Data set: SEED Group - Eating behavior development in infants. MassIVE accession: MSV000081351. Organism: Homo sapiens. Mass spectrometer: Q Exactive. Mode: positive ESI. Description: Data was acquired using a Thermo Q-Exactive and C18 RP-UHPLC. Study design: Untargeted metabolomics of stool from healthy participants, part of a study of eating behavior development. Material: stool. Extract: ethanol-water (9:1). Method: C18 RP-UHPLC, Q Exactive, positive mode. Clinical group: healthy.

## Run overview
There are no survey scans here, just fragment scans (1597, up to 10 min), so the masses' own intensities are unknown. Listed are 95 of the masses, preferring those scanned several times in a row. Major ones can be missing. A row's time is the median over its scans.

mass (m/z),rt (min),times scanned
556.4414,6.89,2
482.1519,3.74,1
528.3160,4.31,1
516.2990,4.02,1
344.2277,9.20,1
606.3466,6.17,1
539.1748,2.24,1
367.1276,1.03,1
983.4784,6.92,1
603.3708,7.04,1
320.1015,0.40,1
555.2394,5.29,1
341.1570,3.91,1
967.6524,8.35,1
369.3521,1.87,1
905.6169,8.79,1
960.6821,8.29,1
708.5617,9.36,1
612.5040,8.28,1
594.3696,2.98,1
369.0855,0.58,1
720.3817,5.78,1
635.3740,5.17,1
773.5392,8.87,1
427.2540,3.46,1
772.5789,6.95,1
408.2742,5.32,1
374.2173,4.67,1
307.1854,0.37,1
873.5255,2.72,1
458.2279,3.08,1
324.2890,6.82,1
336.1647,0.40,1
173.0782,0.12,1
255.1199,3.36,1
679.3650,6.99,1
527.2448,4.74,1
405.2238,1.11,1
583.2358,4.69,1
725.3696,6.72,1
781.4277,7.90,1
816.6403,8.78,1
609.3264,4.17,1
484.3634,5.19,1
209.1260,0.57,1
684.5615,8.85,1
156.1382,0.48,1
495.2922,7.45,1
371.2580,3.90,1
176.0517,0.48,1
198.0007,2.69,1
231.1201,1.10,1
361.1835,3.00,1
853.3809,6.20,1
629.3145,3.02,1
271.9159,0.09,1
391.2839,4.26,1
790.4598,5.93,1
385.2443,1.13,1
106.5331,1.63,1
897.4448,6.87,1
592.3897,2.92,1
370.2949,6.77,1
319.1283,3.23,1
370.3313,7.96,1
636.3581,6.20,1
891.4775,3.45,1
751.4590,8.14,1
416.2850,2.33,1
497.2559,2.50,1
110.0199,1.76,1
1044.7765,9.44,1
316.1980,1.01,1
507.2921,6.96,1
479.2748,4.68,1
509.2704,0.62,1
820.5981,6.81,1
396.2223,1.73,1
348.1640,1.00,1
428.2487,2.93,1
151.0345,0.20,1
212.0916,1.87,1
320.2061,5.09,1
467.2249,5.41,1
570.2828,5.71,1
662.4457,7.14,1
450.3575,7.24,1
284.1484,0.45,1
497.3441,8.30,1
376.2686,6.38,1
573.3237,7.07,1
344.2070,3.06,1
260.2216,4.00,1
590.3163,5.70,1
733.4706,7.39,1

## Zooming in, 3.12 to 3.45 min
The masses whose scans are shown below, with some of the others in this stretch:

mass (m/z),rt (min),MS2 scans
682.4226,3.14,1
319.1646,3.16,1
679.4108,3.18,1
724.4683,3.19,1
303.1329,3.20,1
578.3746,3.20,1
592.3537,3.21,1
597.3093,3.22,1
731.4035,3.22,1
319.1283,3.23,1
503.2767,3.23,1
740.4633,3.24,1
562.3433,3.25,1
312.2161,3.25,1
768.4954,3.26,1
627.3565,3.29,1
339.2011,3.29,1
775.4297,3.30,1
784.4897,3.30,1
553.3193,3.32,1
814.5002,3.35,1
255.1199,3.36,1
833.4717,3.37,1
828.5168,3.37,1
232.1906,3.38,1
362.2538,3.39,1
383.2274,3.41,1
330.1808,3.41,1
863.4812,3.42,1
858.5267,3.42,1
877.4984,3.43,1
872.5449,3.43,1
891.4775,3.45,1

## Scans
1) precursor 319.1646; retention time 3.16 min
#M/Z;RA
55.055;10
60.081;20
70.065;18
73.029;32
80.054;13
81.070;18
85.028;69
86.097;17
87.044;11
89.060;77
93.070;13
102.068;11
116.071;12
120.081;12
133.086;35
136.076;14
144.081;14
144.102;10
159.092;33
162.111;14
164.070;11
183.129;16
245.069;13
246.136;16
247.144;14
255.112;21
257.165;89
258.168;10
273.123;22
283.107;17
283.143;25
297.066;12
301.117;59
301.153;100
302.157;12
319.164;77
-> Ion formula probably C17H23N2O4+. Estimated probability 0.86.
Ranked candidates:
- Crinamine, COC1C=CC23c4cc5c(cc4CN(CC2O)C3C1)OCO5 as [M+NH4]+: 0.26
- CCc1c(Cc2[nH]c(C(=O)O)c(C)c2CC)[nH]c(C(=O)O)c1C as [M+H]+: 0.04
- not listed: 0.70
Peak assignments:
- 55.055 = C4H7+
- 60.081 = C3H10N+
- 70.065 = C4H8N+
- 73.029 = C3H5O2+
- 81.070 = C6H9+
- 85.028 = C4H5O2+
- 86.097 = C5H12N+
- 87.044 = C4H7O2+
- 93.070 = C7H9+
- 116.071 = C5H10NO2+
- 120.081 = C8H10N+ loss of C9H13NO4
- 136.076 = C8H10NO+ loss of C9H13NO3
- 144.081 = C10H10N+ loss of C7H13NO4
- 144.102 = C7H14NO2+ loss of C10H9NO2
- 159.092 = C10H11N2+ loss of C7H12O4
- 164.070 = C9H10NO2+ loss of C8H13NO2
- 246.136 = C14H18N2O2+•
- 247.144 = C14H19N2O2+ loss of C3H4O2
- 255.112 = C15H15N2O2+
- 257.165 = C16H21N2O+ loss of CH2O3
- 273.123 = C15H17N2O3+ loss of C2H6O
- 283.143 = C17H19N2O2+ loss of 2 H2O
- 301.153 = C17H21N2O3+ loss of H2O
- 319.164 = C17H23N2O4+ precursor

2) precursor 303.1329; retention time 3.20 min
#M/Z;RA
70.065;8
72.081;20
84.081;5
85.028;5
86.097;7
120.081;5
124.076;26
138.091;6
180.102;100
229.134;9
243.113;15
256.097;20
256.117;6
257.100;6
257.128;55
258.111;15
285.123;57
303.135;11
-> Ion formula C16H19N2O4+; adduct and structure open. This scan alone may not settle the call. Estimated probability 0.95.
Peak assignments:
- 70.065 = C4H8N+
- 72.081 = C4H10N+
- 84.081 = C5H10N+
- 85.028 = C4H5O2+
- 86.097 = C5H12N+
- 120.081 = C8H10N+ loss of C8H9NO4
- 124.076 = C7H10NO+ loss of C9H9NO3
- 138.091 = C8H12NO+ loss of C8H7NO3
- 180.102 = C10H14NO2+ loss of C6H5NO2
- 229.134 = C14H17N2O+ loss of C2H2O3
- 243.113 = C14H15N2O2+ loss of C2H4O2
- 256.097 = C15H14NO3+ loss of CH5NO
- 257.128 = C15H17N2O2+ loss of CH2O2
- 285.123 = C16H17N2O3+ loss of H2O
- 303.135 = C16H19N2O4+ precursor

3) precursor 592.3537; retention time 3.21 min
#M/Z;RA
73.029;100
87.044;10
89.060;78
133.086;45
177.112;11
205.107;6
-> Likely formula C25H50O14 ([M+NH4]+, ion C25H54NO14+). Estimated probability 0.98. Class: Carboxylic acids and derivatives.
Ranked candidates for C25H50O14 [M+NH4]+:
- O=COCCOCCOCCOCCOCCOCCOCCOCCOCCOCCOCCOCCO (in silico): 0.19
- COC(=O)COCCOCCOCCOCCOCCOCCOCCOCCOCCOCCOCCO: 0.05
- O=C(O)CCOCCOCCOCCOCCOCCOCCOCCOCCOCCOCCOCCO: 0.04
- not listed: 0.72
Peak assignments:
- 73.029 = C3H5O2+
- 87.044 = C4H7O2+
- 89.060 = C4H9O2+
- 177.112 = C8H17O4+
- 205.107 = C9H17O5+

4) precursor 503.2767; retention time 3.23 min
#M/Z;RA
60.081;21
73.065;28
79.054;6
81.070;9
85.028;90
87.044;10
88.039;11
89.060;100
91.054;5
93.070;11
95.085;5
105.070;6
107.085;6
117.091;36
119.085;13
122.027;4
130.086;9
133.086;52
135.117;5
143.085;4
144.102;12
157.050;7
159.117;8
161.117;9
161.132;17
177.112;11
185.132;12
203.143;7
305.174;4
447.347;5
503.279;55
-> Small ions: 161.132 C12H17+, 161.117 C8H17O3+, 159.117 C12H15+, 157.050 C7H9O4+, 144.102 C7H14NO2+, 130.086 C6H12NO2+, 119.085 C9H11+, 117.091 C6H13O2+, 107.085 C8H11+, 105.070 C8H9+, 95.085 C7H11+, 93.070 C7H9+, 91.054 C7H7+, 89.060 C4H9O2+, 88.039 C3H6NO2+, 87.044 C4H7O2+, 85.028 C4H5O2+, 81.070 C6H9+, 79.054 C6H7+, 73.065 C4H9O+, 60.081 C3H10N+.

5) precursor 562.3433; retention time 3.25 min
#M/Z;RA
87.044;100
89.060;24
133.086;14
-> Likely formula C24H48O13 ([M+NH4]+, ion C24H52NO13+). Estimated probability 1.00. Class: Organooxygen compounds.
Ranked candidates for C24H48O13 [M+NH4]+:
- CC(=O)OCCOCCOCCOCCOCCOCCOCCOCCOCCOCCOCCO (in silico): 0.22
- not listed: 0.78
Peak assignments:
- 87.044 = C4H7O2+
- 89.060 = C4H9O2+

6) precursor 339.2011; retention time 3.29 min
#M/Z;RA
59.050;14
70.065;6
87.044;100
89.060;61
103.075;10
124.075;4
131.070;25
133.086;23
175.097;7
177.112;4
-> Likely formula C15H30O8 ([M+H]+, ion C15H31O8+). Estimated probability 0.91.
Ranked candidates for C15H30O8 [M+H]+:
- COCCOCCOCCOCCOCCOCCC(=O)OC: 0.32
- not listed: 0.68
Peak assignments:
- 59.050 = C3H7O+
- 87.044 = C4H7O2+
- 89.060 = C4H9O2+
- 103.075 = C5H11O2+
- 131.070 = C6H11O3+
- 175.097 = C8H15O4+ loss of C7H16O4
- 177.112 = C8H17O4+ loss of C7H14O4

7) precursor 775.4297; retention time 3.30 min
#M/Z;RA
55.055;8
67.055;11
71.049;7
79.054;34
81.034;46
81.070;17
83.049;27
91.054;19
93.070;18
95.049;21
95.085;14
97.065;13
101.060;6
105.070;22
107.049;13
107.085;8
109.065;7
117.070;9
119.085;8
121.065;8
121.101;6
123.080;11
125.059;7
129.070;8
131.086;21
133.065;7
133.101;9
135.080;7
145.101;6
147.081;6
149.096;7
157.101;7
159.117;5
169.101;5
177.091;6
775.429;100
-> Small ions: 169.101 C13H13+, 159.117 C12H15+, 157.101 C12H13+, 149.096 C10H13O+, 145.101 C11H13+, 135.080 C9H11O+, 131.086 C10H11+, 129.070 C10H9+, 125.059 C7H9O2+, 123.080 C8H11O+, 121.101 C9H13+, 121.065 C8H9O+, 119.085 C9H11+, 117.070 C9H9+, 109.065 C7H9O+, 107.085 C8H11+, 107.049 C7H7O+, 105.070 C8H9+, 101.060 C5H9O2+, 97.065 C6H9O+, 95.085 C7H11+, 95.049 C6H7O+, 93.070 C7H9+, 91.054 C7H7+, 83.049 C5H7O+, 81.070 C6H9+, 81.034 C5H5O+, 79.054 C6H7+, 71.049 C4H7O+, 67.055 C5H7+, 55.055 C4H7+.

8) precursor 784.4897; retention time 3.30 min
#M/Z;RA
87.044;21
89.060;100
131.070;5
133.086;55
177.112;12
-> [M+NH4]+ of C34H70O18, probably HO-PEG17-OH, OCCOCCOCCOCCOCCOCCOCCOCCOCCOCCOCCOCCOCCOCCOCCOCCOCCO. Estimated probability 0.87. Class: Organooxygen compounds.
Ranked candidates for C34H70O18 [M+NH4]+:
- HO-PEG17-OH, OCCOCCOCCOCCOCCOCCOCCOCCOCCOCCOCCOCCOCCOCCOCCOCCOCCO: 0.87
- not listed: 0.13
Peak assignments:
- 87.044 = C4H7O2+
- 89.060 = C4H9O2+ (piece *CCOCCO)
- 131.070 = C6H11O3+
- 177.112 = C8H17O4+ (piece *CCOCCOCCOCCO)

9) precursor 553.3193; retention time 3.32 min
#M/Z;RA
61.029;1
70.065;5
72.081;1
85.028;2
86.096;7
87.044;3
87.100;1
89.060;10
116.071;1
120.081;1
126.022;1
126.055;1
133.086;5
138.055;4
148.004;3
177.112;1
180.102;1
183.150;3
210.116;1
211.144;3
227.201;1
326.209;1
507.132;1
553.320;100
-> Small ions: 138.055 C7H8NO2+, 126.055 C6H8NO2+, 120.081 C8H10N+, 116.071 C5H10NO2+, 89.060 C4H9O2+, 87.044 C4H7O2+, 86.096 C5H12N+, 85.028 C4H5O2+, 72.081 C4H10N+, 70.065 C4H8N+, 61.029 C2H5O2+.

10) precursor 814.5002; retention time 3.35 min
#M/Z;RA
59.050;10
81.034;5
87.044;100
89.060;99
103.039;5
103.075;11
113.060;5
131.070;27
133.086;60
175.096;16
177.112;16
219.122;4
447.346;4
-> Likely formula C35H72O19 ([M+NH4]+, ion C35H76NO19+). This scan alone may not settle the call. Estimated probability 0.84.
Ranked candidates for C35H72O19 [M+NH4]+:
- OCCOCCOCCOCCOCCOCCOCCOCCOCCOCCOCCOCCOCCOCCOCCOCCOCC(O)CO (in silico): 0.06
- OCCOCCOCCOCCOCC(COCCOCCOCCO)(COCCOCCOCCOCCO)COCCOCCOCCOCCO: 0.04
- not listed: 0.90
Peak assignments:
- 59.050 = C3H7O+
- 81.034 = C5H5O+
- 87.044 = C4H7O2+
- 89.060 = C4H9O2+
- 103.039 = C4H7O3+
- 103.075 = C5H11O2+
- 113.060 = C6H9O2+
- 131.070 = C6H11O3+
- 175.096 = C8H15O4+
- 177.112 = C8H17O4+
- 219.122 = C10H19O5+
- 447.346 = C28H47O4+

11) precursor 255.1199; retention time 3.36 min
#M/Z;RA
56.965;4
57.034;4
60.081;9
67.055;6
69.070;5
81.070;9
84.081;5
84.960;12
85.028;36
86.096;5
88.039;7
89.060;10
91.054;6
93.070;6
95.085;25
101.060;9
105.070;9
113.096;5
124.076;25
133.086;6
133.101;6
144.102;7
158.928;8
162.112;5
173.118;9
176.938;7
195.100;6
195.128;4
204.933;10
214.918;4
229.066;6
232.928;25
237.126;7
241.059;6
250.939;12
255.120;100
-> Neutral losses: C2H4O2 to 195.100. Small ions: 173.118 C9H17O3+, 162.112 C7H16NO3+, 144.102 C7H14NO2+, 124.076 C7H10NO+, 113.096 C7H13O+, 105.070 C8H9+, 101.060 C5H9O2+, 95.085 C7H11+, 93.070 C7H9+, 91.054 C7H7+, 89.060 C4H9O2+, 88.039 C3H6NO2+, 86.096 C5H12N+, 85.028 C4H5O2+, 84.081 C5H10N+, 81.070 C6H9+, 69.070 C5H9+, 67.055 C5H7+, 60.081 C3H10N+, 57.034 C3H5O+.

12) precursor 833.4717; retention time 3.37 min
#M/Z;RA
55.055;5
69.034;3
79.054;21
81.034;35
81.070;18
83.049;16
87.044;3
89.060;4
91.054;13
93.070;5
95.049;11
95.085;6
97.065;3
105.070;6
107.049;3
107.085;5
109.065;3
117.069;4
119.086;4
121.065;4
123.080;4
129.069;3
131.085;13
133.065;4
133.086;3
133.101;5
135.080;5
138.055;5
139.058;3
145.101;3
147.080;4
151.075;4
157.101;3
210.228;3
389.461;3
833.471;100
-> Tentatively OCCOCCOCCOCCOCCOCCOCCOCCOCCOCCOCCOCCOCCOCCOCCOCCOCCOCCO (C36H74O19, [M+Na]+). Estimated probability 0.64. Class: Organooxygen compounds. This ion alone may not settle the call.
Peak assignments:
- 55.055 = C4H7+
- 69.034 = C4H5O+
- 79.054 = C6H7+
- 81.034 = C5H5O+
- 81.070 = C6H9+
- 83.049 = C5H7O+
- 87.044 = C4H7O2+
- 89.060 = C4H9O2+
- 91.054 = C7H7+
- 93.070 = C7H9+
- 95.049 = C6H7O+
- 95.085 = C7H11+
- 97.065 = C6H9O+
- 105.070 = C8H9+
- 107.049 = C7H7O+
- 107.085 = C8H11+
- 109.065 = C7H9O+
- 117.069 = C9H9+
- 119.086 = C9H11+
- 121.065 = C8H9O+
- 123.080 = C8H11O+
- 129.069 = C10H9+
- 131.085 = C10H11+
- 133.065 = C9H9O+
- 135.080 = C9H11O+
- 145.101 = C11H13+
- 147.080 = C10H11O+
- 151.075 = C9H11O2+
- 157.101 = C12H13+
- 833.471 = C36H74NaO19+ precursor

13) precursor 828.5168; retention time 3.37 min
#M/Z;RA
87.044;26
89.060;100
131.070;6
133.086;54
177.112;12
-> Elutes with scan 12, and the two masses fit one molecule, C36H74O19, as [M+Na]+ there and [M+NH4]+ here. [M+NH4]+ of C36H74O19, probably OCCOCCOCCOCCOCCOCCOCCOCCOCCOCCOCCOCCOCCOCCOCCOCCOCCOCCO. Estimated probability 0.70. Class: Organooxygen compounds.
Ranked candidates for C36H74O19 [M+NH4]+:
- OCCOCCOCCOCCOCCOCCOCCOCCOCCOCCOCCOCCOCCOCCOCCOCCOCCOCCO: 0.70
- not listed: 0.30
Peak assignments:
- 87.044 = C4H7O2+
- 89.060 = C4H9O2+ (piece *CCOCCO)
- 131.070 = C6H11O3+
- 177.112 = C8H17O4+ (piece *CCOCCOCCOCCO)

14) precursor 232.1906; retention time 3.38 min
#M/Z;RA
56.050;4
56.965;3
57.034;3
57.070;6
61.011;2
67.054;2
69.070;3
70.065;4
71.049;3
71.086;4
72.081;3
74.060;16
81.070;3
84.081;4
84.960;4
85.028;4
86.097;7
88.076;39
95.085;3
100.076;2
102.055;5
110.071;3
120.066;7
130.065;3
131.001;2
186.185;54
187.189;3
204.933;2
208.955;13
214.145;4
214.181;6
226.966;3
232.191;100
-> Likely formula C12H25NO3 ([M+H]+, ion C12H26NO3+). Estimated probability 0.95. Class: Carboxylic acids and derivatives.
Ranked candidates for C12H25NO3 [M+H]+:
- CCCCCCCCN(CCO)CC(=O)O (in silico): 0.15
- not listed: 0.85
Peak assignments:
- 56.050 = C3H6N+ loss of C9H20O3
- 57.034 = C3H5O+ loss of C9H21NO2
- 57.070 = C4H9+ loss of C8H17NO3
- 67.054 = C5H7+
- 69.070 = C5H9+ loss of C7H17NO3
- 70.065 = C4H8N+ loss of C8H18O3
- 71.049 = C4H7O+ loss of C8H19NO2
- 71.086 = C5H11+ loss of C7H15NO3
- 72.081 = C4H10N+ loss of C8H16O3
- 74.060 = C3H8NO+ loss of C9H18O2
- 81.070 = C6H9+
- 84.081 = C5H10N+ loss of C7H16O3
- 85.028 = C4H5O2+
- 86.097 = C5H12N+ loss of C7H14O3
- 88.076 = C4H10NO+ loss of C8H16O2
- 95.085 = C7H11+
- 100.076 = C5H10NO+ loss of C7H16O2
- 102.055 = C4H8NO2+ loss of C8H18O
- 120.066 = C4H10NO3+ loss of C8H16
- 186.185 = C11H24NO+ loss of CH2O2
- 214.181 = C12H24NO2+ loss of H2O
- 232.191 = C12H26NO3+ precursor

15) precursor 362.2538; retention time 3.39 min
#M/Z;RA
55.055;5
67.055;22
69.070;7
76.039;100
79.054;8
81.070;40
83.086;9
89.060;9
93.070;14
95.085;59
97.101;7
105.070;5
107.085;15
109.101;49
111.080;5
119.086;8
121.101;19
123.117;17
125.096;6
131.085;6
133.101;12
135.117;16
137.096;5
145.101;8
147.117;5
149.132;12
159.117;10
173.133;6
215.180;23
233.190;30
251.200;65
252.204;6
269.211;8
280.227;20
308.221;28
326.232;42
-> Likely formula C18H35NO6 ([M+H]+, ion C18H36NO6+). Estimated probability 0.99. Class: Carboxylic acids and derivatives.
Ranked candidates for C18H35NO6 [M+H]+:
- O=C(O)CNC(=O)CCCCCCCC(O)C(O)CCCCCCO (in silico): 0.16
- not listed: 0.84
Peak assignments:
- 55.055 = C4H7+
- 67.055 = C5H7+
- 69.070 = C5H9+
- 76.039 = C2H6NO2+
- 79.054 = C6H7+
- 81.070 = C6H9+
- 83.086 = C6H11+
- 89.060 = C4H9O2+
- 93.070 = C7H9+
- 95.085 = C7H11+
- 97.101 = C7H13+
- 105.070 = C8H9+
- 107.085 = C8H11+
- 109.101 = C8H13+
- 111.080 = C7H11O+
- 119.086 = C9H11+
- 121.101 = C9H13+
- 123.117 = C9H15+
- 125.096 = C8H13O+
- 131.085 = C10H11+
- 135.117 = C10H15+
- 137.096 = C9H13O+
- 145.101 = C11H13+
- 147.117 = C11H15+
- 149.132 = C11H17+
- 159.117 = C12H15+
- 173.133 = C13H17+
- 215.180 = C16H23+
- 233.190 = C16H25O+
- 251.200 = C16H27O2+
- 269.211 = C16H29O3+ loss of C2H7NO3
- 280.227 = C17H30NO2+
- 308.221 = C18H30NO3+ loss of 3 H2O
- 326.232 = C18H32NO4+ loss of 2 H2O

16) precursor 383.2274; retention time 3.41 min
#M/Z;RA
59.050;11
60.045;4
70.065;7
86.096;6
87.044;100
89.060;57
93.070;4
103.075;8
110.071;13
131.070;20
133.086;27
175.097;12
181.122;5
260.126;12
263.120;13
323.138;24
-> Likely formula C17H34O9 ([M+H]+, ion C17H35O9+). Estimated probability 0.76.
Peak assignments:
- 59.050 = C3H7O+
- 87.044 = C4H7O2+
- 89.060 = C4H9O2+
- 93.070 = C7H9+
- 103.075 = C5H11O2+
- 131.070 = C6H11O3+
- 175.097 = C8H15O4+
- 181.122 = C11H17O2+

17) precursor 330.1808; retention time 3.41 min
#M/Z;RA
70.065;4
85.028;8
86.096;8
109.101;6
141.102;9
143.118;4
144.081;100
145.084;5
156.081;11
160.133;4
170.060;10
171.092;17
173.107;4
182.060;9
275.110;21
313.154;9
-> Likely formula C18H23N3O3 ([M+H]+, ion C18H24N3O3+). Estimated probability 0.96. Class: Carboxylic acids and derivatives.
Ranked candidates for C18H23N3O3 [M+H]+:
- CC(C)CC(NC(=O)C1Cc2c([nH]c3ccccc23)CN1)C(=O)O (in silico): 0.10
- CCC(C)C(NC(=O)C1Cc2c([nH]c3ccccc23)CN1)C(=O)O (in silico): 0.03
- not listed: 0.87
Peak assignments:
- 70.065 = C4H8N+
- 85.028 = C4H5O2+
- 86.096 = C5H12N+
- 109.101 = C8H13+
- 141.102 = C7H13N2O+ loss of C11H11NO2
- 143.118 = C7H15N2O+ loss of C11H9NO2
- 144.081 = C10H10N+ loss of C8H14N2O3
- 156.081 = C11H10N+ loss of C7H14N2O3
- 160.133 = C8H18NO2+ loss of C10H6N2O
- 170.060 = C11H8NO+ loss of C7H16N2O2
- 171.092 = C11H11N2+ loss of C7H13NO3
- 173.107 = C11H13N2+ loss of C7H11NO3
- 182.060 = C12H8NO+ loss of C6H16N2O2
- 313.154 = C18H21N2O3+ loss of NH3

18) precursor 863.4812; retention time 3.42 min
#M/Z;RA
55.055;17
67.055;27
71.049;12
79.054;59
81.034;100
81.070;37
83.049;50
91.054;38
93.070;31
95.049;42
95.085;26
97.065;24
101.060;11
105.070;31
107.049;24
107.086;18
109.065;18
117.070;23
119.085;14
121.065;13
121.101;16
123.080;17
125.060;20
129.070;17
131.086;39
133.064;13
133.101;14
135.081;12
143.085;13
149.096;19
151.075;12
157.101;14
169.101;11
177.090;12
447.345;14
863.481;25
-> Small ions: 169.101 C13H13+, 157.101 C12H13+, 149.096 C10H13O+, 143.085 C11H11+, 135.081 C9H11O+, 131.086 C10H11+, 129.070 C10H9+, 125.060 C7H9O2+, 123.080 C8H11O+, 121.101 C9H13+, 121.065 C8H9O+, 119.085 C9H11+, 117.070 C9H9+, 109.065 C7H9O+, 107.086 C8H11+, 107.049 C7H7O+, 105.070 C8H9+, 101.060 C5H9O2+, 97.065 C6H9O+, 95.085 C7H11+, 95.049 C6H7O+, 93.070 C7H9+, 91.054 C7H7+, 83.049 C5H7O+, 81.070 C6H9+, 81.034 C5H5O+, 79.054 C6H7+, 71.049 C4H7O+, 67.055 C5H7+, 55.055 C4H7+.

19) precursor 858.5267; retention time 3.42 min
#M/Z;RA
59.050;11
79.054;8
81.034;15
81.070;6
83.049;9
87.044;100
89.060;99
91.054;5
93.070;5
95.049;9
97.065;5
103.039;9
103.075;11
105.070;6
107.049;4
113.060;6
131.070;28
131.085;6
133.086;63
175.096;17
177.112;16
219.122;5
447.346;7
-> Small ions: 131.085 C10H11+, 131.070 C6H11O3+, 113.060 C6H9O2+, 105.070 C8H9+, 103.075 C5H11O2+, 103.039 C4H7O3+, 95.049 C6H7O+, 89.060 C4H9O2+, 87.044 C4H7O2+, 83.049 C5H7O+, 81.070 C6H9+, 81.034 C5H5O+, 79.054 C6H7+, 59.050 C3H7O+.

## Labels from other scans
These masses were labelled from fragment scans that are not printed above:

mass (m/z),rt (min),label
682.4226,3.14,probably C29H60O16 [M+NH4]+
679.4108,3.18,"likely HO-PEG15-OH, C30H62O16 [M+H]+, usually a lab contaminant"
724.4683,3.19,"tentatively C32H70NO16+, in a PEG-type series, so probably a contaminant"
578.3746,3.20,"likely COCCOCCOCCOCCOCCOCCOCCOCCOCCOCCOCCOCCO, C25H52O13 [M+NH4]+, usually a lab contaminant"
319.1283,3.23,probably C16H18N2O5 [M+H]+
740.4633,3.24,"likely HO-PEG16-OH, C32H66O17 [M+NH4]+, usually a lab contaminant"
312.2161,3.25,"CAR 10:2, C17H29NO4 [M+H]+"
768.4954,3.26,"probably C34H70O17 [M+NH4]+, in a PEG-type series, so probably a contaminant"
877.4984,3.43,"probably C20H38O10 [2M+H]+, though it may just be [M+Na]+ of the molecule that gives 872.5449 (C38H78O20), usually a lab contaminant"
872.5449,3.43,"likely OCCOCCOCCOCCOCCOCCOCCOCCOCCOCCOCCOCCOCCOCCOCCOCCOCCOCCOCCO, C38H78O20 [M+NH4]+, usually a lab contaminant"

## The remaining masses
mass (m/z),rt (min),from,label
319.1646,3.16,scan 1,tentatively C17H23N2O4+
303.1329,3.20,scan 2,probably C16H19N2O4+
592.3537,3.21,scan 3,probably C25H50O14 [M+NH4]+
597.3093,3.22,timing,probably [M+Na]+ of the molecule that gives 592.3537 (C25H50O14)
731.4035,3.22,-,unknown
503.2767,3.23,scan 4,unknown
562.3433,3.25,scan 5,probably C24H48O13 [M+NH4]+
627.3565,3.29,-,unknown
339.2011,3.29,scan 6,probably C15H30O8 [M+H]+
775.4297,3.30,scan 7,unknown
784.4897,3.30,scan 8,"likely HO-PEG17-OH, C34H70O18 [M+NH4]+, usually a lab contaminant"
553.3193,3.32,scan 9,unknown
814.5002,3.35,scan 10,probably C35H72O19 [M+NH4]+
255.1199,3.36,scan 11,unknown
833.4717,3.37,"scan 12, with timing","probably [M+Na]+ of the molecule that gives 828.5168 (C36H74O19), usually a lab contaminant"
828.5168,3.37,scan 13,"likely OCCOCCOCCOCCOCCOCCOCCOCCOCCOCCOCCOCCOCCOCCOCCOCCOCCOCCO, C36H74O19 [M+NH4]+, usually a lab contaminant"
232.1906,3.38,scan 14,probably C12H25NO3 [M+H]+
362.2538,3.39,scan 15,probably C18H35NO6 [M+H]+
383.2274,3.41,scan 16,probably C17H34O9 [M+H]+
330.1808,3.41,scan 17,probably C18H23N3O3 [M+H]+
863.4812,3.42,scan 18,unknown
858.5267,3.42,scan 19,unknown
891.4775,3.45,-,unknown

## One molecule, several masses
- At 3.21 min, 2 masses probably come from one molecule, C25H50O14: 592.3537 [M+NH4]+ and 597.3093 [M+Na]+.
- At 3.37 min, 2 masses probably come from one molecule, likely OCCOCCOCCOCCOCCOCCOCCOCCOCCOCCOCCOCCOCCOCCOCCOCCOCCOCCO (C36H74O19), usually a lab contaminant: 828.5168 [M+NH4]+ and 833.4717 [M+Na]+.